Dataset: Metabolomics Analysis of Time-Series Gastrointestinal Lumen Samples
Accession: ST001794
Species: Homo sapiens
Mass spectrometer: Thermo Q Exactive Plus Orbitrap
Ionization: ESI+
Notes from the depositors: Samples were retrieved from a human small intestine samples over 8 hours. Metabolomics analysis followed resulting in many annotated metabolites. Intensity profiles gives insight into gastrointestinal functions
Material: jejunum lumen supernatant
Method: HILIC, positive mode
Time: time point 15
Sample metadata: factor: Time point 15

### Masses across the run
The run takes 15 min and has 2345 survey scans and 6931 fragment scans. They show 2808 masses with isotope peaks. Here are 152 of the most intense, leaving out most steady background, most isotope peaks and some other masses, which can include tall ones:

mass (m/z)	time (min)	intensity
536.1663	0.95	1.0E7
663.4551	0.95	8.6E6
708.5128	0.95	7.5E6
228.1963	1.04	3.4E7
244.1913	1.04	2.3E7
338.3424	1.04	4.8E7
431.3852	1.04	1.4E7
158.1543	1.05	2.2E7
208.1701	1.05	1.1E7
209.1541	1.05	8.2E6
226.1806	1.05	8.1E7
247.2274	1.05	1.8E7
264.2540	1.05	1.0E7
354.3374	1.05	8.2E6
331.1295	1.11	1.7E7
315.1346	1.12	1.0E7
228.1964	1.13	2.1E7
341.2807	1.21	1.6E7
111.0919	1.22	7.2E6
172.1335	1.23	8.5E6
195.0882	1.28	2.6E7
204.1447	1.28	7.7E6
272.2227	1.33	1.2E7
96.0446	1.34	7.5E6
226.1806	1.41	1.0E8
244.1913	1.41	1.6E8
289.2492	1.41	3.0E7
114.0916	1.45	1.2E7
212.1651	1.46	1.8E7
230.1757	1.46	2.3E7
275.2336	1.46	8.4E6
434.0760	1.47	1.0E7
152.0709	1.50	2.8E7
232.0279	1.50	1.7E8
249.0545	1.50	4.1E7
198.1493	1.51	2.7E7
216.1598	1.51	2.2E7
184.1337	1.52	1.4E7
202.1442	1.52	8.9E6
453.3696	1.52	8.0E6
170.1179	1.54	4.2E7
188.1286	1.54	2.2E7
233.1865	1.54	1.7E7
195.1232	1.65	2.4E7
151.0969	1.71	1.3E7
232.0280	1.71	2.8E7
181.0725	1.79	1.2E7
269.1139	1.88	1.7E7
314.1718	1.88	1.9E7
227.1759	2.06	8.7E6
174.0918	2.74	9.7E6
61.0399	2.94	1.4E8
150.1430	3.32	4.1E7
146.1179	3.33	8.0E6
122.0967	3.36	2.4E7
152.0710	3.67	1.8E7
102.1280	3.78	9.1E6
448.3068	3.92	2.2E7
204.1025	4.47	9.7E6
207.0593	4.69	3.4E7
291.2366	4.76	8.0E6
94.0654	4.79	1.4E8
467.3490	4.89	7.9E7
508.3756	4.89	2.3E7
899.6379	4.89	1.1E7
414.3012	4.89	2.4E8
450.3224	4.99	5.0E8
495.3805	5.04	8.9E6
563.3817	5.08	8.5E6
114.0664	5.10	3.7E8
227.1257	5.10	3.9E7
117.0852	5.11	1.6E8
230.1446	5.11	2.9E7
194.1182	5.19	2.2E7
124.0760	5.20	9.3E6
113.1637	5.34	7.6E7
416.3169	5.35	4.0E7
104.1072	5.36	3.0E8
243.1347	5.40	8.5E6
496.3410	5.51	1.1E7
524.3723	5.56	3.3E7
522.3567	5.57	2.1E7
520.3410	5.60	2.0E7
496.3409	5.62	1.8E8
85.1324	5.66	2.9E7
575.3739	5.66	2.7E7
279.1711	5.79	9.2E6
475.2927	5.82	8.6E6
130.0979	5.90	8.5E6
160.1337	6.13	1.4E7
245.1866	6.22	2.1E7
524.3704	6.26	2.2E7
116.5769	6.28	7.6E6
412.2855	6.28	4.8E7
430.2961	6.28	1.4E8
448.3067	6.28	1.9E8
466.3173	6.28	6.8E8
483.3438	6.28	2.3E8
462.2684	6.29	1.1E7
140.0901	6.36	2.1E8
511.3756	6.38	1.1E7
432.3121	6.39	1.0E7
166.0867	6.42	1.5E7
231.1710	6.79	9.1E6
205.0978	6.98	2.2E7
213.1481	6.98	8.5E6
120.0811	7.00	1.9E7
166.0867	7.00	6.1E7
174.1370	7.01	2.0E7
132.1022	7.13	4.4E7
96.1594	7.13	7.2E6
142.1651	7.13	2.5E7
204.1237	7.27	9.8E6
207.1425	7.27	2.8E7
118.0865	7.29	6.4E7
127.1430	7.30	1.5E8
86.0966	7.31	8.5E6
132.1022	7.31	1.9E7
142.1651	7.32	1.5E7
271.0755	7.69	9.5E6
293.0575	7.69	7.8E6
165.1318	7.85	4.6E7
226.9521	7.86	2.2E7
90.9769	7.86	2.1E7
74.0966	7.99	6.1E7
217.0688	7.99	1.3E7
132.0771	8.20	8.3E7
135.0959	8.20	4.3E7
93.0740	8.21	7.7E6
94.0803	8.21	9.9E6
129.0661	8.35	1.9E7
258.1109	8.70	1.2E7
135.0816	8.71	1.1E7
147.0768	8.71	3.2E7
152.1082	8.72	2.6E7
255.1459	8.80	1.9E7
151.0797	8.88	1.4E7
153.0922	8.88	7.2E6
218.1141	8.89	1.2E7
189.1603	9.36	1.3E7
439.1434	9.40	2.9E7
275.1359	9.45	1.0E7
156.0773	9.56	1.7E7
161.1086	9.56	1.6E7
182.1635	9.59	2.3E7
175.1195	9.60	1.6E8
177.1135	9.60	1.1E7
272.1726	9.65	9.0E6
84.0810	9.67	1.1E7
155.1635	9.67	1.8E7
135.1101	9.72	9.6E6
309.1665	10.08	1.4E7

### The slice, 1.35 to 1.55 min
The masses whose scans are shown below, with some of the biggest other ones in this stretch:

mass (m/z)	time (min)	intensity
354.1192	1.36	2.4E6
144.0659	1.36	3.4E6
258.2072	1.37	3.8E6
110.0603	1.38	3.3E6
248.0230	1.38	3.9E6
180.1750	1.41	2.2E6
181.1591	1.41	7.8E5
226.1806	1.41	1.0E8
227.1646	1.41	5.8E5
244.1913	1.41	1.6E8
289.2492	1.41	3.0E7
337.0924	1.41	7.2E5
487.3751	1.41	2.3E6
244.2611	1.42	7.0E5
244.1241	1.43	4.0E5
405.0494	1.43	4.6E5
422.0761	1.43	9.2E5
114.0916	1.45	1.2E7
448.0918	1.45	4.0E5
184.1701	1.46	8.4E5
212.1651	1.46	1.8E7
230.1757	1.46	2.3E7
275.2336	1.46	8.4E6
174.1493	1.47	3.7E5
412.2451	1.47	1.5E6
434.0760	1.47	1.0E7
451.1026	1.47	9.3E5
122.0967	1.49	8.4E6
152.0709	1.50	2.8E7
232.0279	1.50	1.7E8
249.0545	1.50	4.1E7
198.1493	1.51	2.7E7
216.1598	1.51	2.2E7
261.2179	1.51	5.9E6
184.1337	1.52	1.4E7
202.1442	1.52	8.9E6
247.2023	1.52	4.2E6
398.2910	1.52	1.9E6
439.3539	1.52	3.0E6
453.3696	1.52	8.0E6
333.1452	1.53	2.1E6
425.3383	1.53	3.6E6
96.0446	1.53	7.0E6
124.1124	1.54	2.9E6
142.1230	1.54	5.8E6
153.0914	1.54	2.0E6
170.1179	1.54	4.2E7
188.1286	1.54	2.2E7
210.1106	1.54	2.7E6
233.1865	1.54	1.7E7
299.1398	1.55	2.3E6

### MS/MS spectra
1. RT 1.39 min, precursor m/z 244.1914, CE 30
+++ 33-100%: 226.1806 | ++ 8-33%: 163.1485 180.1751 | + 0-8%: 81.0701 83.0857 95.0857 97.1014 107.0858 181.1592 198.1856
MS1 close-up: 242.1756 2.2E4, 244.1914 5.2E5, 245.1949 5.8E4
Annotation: C13H26NO3+; most likely C13H25NO3 as [M+H]+. No structure assigned. Likely class: Fatty Acyls.
Structure candidates for C13H25NO3 [M+H]+, most likely first:
21% 13-amino-13-oxotridecanoic acid, NC(=O)CCCCCCCCCCCC(=O)O (in silico)
79% something else
Fragment ions:
81.0701: C6H9+ (C7H17NO3 lost)
83.0857: C6H11+ (C7H15NO3 lost)
95.0857: C7H11+ (C6H15NO3 lost)
97.1014: C7H13+ (C6H13NO3 lost)
107.0858: C8H11+
163.1485: C12H19+
180.1751: C12H22N+ (CH2O2 + H2O lost)
181.1592: C12H21O+ (CH5NO2 lost)
198.1856: C12H24NO+ (CH2O2 lost)
226.1806: C13H24NO2+ (H2O lost)

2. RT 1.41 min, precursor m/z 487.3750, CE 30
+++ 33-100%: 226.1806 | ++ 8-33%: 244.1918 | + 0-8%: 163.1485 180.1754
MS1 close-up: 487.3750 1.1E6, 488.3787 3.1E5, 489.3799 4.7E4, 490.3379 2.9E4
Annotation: Comes out with scan 1, and the two masses fit one molecule, C13H25NO3, as [M+H]+ there and [2M+H]+ here. That would make the ion C26H51N2O6+.
Fragment ions:
163.1485: C12H19+
180.1754: C12H22N+
226.1806: C13H24NO2+
244.1918: C13H26NO3+

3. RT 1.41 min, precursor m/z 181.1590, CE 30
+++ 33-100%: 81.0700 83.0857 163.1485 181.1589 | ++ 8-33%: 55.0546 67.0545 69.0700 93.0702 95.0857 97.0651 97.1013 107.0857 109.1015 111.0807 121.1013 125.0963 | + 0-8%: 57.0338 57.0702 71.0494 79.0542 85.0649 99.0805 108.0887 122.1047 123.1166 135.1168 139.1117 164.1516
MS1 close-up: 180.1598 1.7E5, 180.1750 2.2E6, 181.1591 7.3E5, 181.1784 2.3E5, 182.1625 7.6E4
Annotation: Ion formula C12H21O+; adduct and structure open.
Fragment ions:
55.0546: C4H7+ (C8H14O lost)
57.0338: C3H5O+ (C9H16 lost)
57.0702: C4H9+ (C8H12O lost)
67.0545: C5H7+ (C7H14O lost)
69.0700: C5H9+ (C7H12O lost)
71.0494: C4H7O+ (C8H14 lost)
79.0542: C6H7+ (C6H14O lost)
81.0700: C6H9+ (C6H12O lost)
83.0857: C6H11+ (C6H10O lost)
85.0649: C5H9O+ (C7H12 lost)
93.0702: C7H9+ (C5H12O lost)
95.0857: C7H11+ (C5H10O lost)
97.0651: C6H9O+ (C6H12 lost)
97.1013: C7H13+ (C5H8O lost)
99.0805: C6H11O+ (C6H10 lost)
107.0857: C8H11+ (C4H10O lost)
109.1015: C8H13+ (C4H8O lost)
111.0807: C7H11O+ (C5H10 lost)
121.1013: C9H13+ (C3H8O lost)
123.1166: C9H15+ (C3H6O lost)
125.0963: C8H13O+ (C4H8 lost)
135.1168: C10H15+ (C2H6O lost)
139.1117: C9H15O+ (C3H6 lost)
163.1485: C12H19+ (H2O lost)
181.1589: precursor

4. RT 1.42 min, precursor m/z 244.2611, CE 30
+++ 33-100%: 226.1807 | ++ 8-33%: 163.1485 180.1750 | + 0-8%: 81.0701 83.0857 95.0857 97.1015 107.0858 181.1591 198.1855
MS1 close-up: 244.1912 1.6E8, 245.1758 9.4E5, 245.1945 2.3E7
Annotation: No confident formula. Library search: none. The spectrum may be mixed.

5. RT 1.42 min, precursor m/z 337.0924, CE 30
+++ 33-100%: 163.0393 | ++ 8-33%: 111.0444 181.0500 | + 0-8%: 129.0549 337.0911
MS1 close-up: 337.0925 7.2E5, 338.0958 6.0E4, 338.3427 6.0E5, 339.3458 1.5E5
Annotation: Ion formula C16H17O8+; adduct and structure open.
Fragment ions:
111.0444: C6H7O2+
129.0549: C6H9O3+
163.0393: C9H7O3+ (C7H10O5 lost)
181.0500: C9H9O4+ (C7H8O4 lost)
337.0911: precursor

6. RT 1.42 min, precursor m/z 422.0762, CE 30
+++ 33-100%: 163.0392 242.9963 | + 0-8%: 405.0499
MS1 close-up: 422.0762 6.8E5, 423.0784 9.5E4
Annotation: C15H20NO11S+; most likely C15H16O11S as [M+NH4]+. No structure assigned.
Fragment ions:
163.0392: C9H7O3+
242.9963: C9H7O6S+ (C6H13NO5 lost)
405.0499: C15H17O11S+ (NH3 lost)

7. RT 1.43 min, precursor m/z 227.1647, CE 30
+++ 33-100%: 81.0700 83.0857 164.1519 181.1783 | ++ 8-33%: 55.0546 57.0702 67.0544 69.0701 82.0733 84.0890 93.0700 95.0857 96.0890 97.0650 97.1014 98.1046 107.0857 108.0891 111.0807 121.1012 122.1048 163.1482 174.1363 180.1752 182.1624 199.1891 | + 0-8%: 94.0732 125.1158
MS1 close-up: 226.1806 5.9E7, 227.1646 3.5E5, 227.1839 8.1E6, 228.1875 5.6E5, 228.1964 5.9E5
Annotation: Elutes with scan 1, and the two masses fit one molecule, C13H25NO3, as [M+H]+ there and [M+H-NH3]+ here. So this ion is probably C13H23O3+.

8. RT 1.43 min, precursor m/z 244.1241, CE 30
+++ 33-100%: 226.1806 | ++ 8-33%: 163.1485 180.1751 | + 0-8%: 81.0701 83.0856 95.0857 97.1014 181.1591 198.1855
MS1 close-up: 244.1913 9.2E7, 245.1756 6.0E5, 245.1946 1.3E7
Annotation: No confident formula. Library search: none. The spectrum may be mixed.

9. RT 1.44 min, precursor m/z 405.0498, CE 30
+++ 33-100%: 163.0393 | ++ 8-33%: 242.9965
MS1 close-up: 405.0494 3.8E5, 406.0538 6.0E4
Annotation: Elutes with scan 6, and together they fit one molecule, C15H16O11S, as [M+NH4]+ there and [M+H]+ here. So this ion is probably C15H17O11S+.
Fragment ions:
163.0393: C9H7O3+
242.9965: C9H7O6S+ (C6H10O5 lost)

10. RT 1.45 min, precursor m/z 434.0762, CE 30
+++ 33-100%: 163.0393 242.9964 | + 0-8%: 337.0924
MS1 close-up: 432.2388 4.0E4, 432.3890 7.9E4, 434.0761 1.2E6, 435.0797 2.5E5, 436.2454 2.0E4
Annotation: C16H20NO11S+; most likely C16H16O11S as [M+NH4]+. No structure assigned. Likely class: Cinnamic acids and derivatives.
Fragment ions:
163.0393: C9H7O3+
242.9964: C9H7O6S+ (C7H13NO5 lost)
337.0924: C16H17O8+ (H3NO3S lost)

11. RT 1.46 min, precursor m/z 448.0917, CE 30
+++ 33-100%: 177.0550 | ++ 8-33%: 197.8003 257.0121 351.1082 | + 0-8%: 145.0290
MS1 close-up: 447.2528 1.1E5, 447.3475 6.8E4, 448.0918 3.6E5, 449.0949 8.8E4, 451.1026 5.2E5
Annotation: C17H22NO11S+; most likely C17H18O11S as [M+NH4]+. No structure assigned. Likely class: Cinnamic acids and derivatives.
Fragment ions:
145.0290: C9H5O2+
177.0550: C10H9O3+
257.0121: C10H9O6S+ (C7H13NO5 lost)
351.1082: C17H19O8+ (H3NO3S lost)

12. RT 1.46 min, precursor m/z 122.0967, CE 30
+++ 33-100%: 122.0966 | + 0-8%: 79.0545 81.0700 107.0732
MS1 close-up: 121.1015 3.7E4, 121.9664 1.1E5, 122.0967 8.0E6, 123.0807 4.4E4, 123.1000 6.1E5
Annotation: Ion formula C8H12N+; adduct and structure open.
Fragment ions:
79.0545: C6H7+ (C2H5N lost)
81.0700: C6H9+ (C2H3N lost)
107.0732: C7H9N+•
122.0966: precursor

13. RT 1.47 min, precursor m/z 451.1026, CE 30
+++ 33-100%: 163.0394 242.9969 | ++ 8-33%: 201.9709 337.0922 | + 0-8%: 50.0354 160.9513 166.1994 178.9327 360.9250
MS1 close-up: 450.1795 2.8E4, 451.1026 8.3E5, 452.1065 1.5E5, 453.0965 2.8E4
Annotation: Ion formula C16H23N2O11S+; adduct and structure open. Another ion of the same compound would help confirm this.
Fragment ions:
163.0394: C9H7O3+
242.9969: C9H7O6S+

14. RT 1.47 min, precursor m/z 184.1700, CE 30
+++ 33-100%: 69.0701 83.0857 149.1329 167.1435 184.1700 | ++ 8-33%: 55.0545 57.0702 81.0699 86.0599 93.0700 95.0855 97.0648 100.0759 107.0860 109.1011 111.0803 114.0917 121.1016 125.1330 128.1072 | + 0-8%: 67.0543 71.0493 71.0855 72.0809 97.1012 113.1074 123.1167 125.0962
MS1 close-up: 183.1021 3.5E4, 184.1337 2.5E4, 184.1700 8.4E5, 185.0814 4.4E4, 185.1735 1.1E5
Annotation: Ion formula C11H22NO+; adduct and structure open.
Structure candidates for C11H23NO2 [M+H-H2O]+, most likely first:
23% 3-hydroxyundecanamide, CCCCCCCCC(O)CC(N)=O
77% something else
Fragment ions:
55.0545: C4H7+ (C7H15NO lost)
57.0702: C4H9+ (C7H13NO lost)
67.0543: C5H7+ (C6H15NO lost)
69.0701: C5H9+ (C6H13NO lost)
71.0493: C4H7O+ (C7H15N lost)
71.0855: C5H11+ (C6H11NO lost)
72.0809: C4H10N+ (C7H12O lost)
81.0699: C6H9+ (C5H13NO lost)
83.0857: C6H11+ (C5H11NO lost)
86.0599: C4H8NO+ (C7H14 lost)
93.0700: C7H9+
95.0855: C7H11+ (C4H11NO lost)
97.0648: C6H9O+ (C5H13N lost)
97.1012: C7H13+ (C4H9NO lost)
100.0759: C5H10NO+ (C6H12 lost)
107.0860: C8H11+
109.1011: C8H13+ (C3H9NO lost)
111.0803: C7H11O+ (C4H11N lost)
114.0917: C6H12NO+ (C5H10 lost)
121.1016: C9H13+
123.1167: C9H15+ (C2H7NO lost)
125.0962: C8H13O+ (C3H9N lost)
125.1330: C9H17+ (C2H5NO lost)
128.1072: C7H14NO+ (C4H8 lost)
149.1329: C11H17+ (H2O + NH3 lost)
167.1435: C11H19O+ (NH3 lost)
184.1700: precursor

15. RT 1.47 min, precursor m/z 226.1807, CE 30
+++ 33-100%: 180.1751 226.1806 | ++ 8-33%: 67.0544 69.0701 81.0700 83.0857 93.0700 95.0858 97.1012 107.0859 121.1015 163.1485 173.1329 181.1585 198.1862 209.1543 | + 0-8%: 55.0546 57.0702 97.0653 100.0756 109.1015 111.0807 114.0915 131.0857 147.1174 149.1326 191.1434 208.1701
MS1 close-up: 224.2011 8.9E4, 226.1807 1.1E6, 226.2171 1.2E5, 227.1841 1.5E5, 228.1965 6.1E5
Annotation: Comes out with scan 1, and together they fit one molecule, C13H25NO3, as [M+H]+ there and [M+H-H2O]+ here. So this ion is probably C13H24NO2+.
Fragment ions:
81.0700: C6H9+ (C7H15NO2 lost)
83.0857: C6H11+ (C7H13NO2 lost)
93.0700: C7H9+ (C6H15NO2 lost)
95.0858: C7H11+ (C6H13NO2 lost)
97.0653: C6H9O+ (C7H15NO lost)
97.1012: C7H13+ (C6H11NO2 lost)
100.0756: C5H10NO+ (C8H14O lost)
107.0859: C8H11+ (C5H13NO2 lost)
109.1015: C8H13+ (C5H11NO2 lost)
111.0807: C7H11O+ (C6H13NO lost)
114.0915: C6H12NO+ (C7H12O lost)
121.1015: C9H13+ (C4H11NO2 lost)
131.0857: C10H11+
147.1174: C11H15+
149.1326: C11H17+ (C2H7NO2 lost)
163.1485: C12H19+ (CH5NO2 lost)
173.1329: C13H17+ (2 H2O + NH3 lost)
180.1751: C12H22N+ (CH2O2 lost)
181.1585: C12H21O+ (CH3NO lost)
191.1434: C13H19O+ (H2O + NH3 lost)
208.1701: C13H22NO+ (H2O lost)
209.1543: C13H21O2+ (NH3 lost)
226.1806: precursor

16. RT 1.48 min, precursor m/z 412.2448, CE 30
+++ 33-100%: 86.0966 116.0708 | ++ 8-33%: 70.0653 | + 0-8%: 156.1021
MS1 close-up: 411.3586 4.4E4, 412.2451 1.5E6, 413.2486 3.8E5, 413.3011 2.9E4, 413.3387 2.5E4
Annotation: C20H34N3O6+; most likely C20H33N3O6 as [M+H]+. No structure assigned.
Fragment ions:
70.0653: C4H8N+
86.0966: C5H12N+
116.0708: C5H10NO2+
156.1021: C8H14NO2+

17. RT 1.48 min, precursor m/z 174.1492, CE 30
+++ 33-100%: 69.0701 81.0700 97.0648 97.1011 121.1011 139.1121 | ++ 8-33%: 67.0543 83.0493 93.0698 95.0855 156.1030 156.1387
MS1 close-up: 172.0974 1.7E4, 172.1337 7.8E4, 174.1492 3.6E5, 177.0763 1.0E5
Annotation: C9H20NO2+; most likely C9H19NO2 as [M+H]+. No structure assigned. Likely class: Fatty Acyls.
Fragment ions:
67.0543: C5H7+
69.0701: C5H9+ (C4H11NO2 lost)
81.0700: C6H9+
83.0493: C5H7O+
93.0698: C7H9+
95.0855: C7H11+
97.0648: C6H9O+
97.1011: C7H13+ (C2H7NO2 lost)
121.1011: C9H13+ (2 H2O + NH3 lost)
139.1121: C9H15O+ (H2O + NH3 lost)
156.1387: C9H18NO+ (H2O lost)

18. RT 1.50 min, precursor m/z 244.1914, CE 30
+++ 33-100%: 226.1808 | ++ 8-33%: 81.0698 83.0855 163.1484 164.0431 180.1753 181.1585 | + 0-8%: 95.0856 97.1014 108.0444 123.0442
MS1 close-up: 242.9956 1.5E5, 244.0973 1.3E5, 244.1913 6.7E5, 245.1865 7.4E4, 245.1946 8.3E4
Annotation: C13H26NO3+; most likely C13H25NO3 as [M+H]+. No structure assigned. Likely class: Fatty Acyls.
Structure candidates for C13H25NO3 [M+H]+, most likely first:
21% 13-amino-13-oxotridecanoic acid, NC(=O)CCCCCCCCCCCC(=O)O (in silico)
79% something else
Fragment ions:
81.0698: C6H9+ (C7H17NO3 lost)
83.0855: C6H11+ (C7H15NO3 lost)
95.0856: C7H11+ (C6H15NO3 lost)
97.1014: C7H13+ (C6H13NO3 lost)
108.0444: C6H6NO+
123.0442: C7H7O2+
163.1484: C12H19+
180.1753: C12H22N+ (CH2O2 + H2O lost)
181.1585: C12H21O+ (CH5NO2 lost)
226.1808: C13H24NO2+ (H2O lost)

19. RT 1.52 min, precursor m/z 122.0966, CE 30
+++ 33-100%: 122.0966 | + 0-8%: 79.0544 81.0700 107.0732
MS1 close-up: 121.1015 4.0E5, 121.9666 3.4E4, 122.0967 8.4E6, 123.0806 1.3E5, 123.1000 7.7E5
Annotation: Ion formula C8H12N+; adduct and structure open.
Fragment ions:
79.0544: C6H7+ (C2H5N lost)
81.0700: C6H9+ (C2H3N lost)
107.0732: C7H9N+•
122.0966: precursor

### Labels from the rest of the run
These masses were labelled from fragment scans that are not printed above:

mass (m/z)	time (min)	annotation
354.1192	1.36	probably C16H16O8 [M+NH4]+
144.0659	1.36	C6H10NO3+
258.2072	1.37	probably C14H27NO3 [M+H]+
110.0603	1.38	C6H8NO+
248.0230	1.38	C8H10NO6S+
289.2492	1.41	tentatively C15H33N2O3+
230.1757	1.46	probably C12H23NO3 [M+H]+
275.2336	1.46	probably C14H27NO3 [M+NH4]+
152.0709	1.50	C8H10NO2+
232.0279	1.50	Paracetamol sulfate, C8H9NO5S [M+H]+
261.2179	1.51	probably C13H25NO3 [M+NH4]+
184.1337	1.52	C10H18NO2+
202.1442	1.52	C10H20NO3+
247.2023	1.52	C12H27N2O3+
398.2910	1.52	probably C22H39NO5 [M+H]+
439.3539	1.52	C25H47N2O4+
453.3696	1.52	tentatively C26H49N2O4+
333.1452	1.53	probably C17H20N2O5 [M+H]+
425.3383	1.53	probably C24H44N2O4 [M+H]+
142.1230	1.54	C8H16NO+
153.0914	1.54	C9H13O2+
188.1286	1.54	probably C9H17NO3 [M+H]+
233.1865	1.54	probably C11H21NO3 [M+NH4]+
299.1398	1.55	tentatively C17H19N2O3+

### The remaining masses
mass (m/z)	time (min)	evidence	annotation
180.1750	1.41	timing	probably an in-source fragment of the molecule that gives 244.1913 (C13H25NO3)
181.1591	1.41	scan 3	C12H21O+
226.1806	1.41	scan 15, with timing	probably [M+H-H2O]+ of the molecule that gives 244.1913 (C13H25NO3)
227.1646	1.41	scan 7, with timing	probably [M+H-NH3]+ of the molecule that gives 244.1913 (C13H25NO3)
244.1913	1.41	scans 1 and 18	probably C13H25NO3 [M+H]+
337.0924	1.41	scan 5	C16H17O8+
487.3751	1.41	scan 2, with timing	probably [2M+H]+ of the molecule that gives 244.1913 (C13H25NO3)
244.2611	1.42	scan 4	unknown
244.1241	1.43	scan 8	unknown
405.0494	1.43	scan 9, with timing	probably [M+H]+ of the molecule that gives 422.0761 (C15H16O11S)
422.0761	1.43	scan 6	probably C15H16O11S [M+NH4]+
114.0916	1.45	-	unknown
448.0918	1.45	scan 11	probably C17H18O11S [M+NH4]+
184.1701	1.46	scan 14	C11H22NO+
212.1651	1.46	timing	probably [M+H-H2O]+ of the molecule that gives 230.1757 (C12H23NO3)
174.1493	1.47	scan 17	probably C9H19NO2 [M+H]+
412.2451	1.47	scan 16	probably C20H33N3O6 [M+H]+
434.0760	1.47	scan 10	probably C16H16O11S [M+NH4]+
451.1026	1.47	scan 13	probably C16H23N2O11S+
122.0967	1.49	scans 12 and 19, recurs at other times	C8H12N+ (perhaps background, or a peak's tail)
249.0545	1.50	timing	probably [M+NH4]+ of the molecule that gives 232.0279 (Paracetamol sulfate)
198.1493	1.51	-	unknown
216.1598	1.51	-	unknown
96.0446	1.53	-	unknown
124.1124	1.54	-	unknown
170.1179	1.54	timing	probably [M+H-H2O]+ of the molecule that gives 188.1286 (C9H17NO3)
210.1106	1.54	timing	probably [M+Na]+ of the molecule that gives 188.1286 (C9H17NO3)

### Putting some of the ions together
- At 1.41 min, 5 masses probably come from one molecule, C13H25NO3: 244.1913 [M+H]+, 226.1806 [M+H-H2O]+, 487.3751 [2M+H]+, 227.1646 [M+H-NH3]+ and 180.1750 fragment.
- At 1.43 min, 2 masses probably come from one molecule, C15H16O11S: 422.0761 [M+NH4]+ and 405.0494 [M+H]+.
- At 1.46 min, 2 masses probably come from one molecule, C12H23NO3: 230.1757 [M+H]+ and 212.1651 [M+H-H2O]+.
- At 1.50 min, 2 masses probably come from one molecule, Paracetamol sulfate (C8H9NO5S): 232.0279 [M+H]+ and 249.0545 [M+NH4]+.
- At 1.54 min, 3 masses probably come from one molecule, C9H17NO3: 188.1286 [M+H]+, 210.1106 [M+Na]+ and 170.1179 [M+H-H2O]+.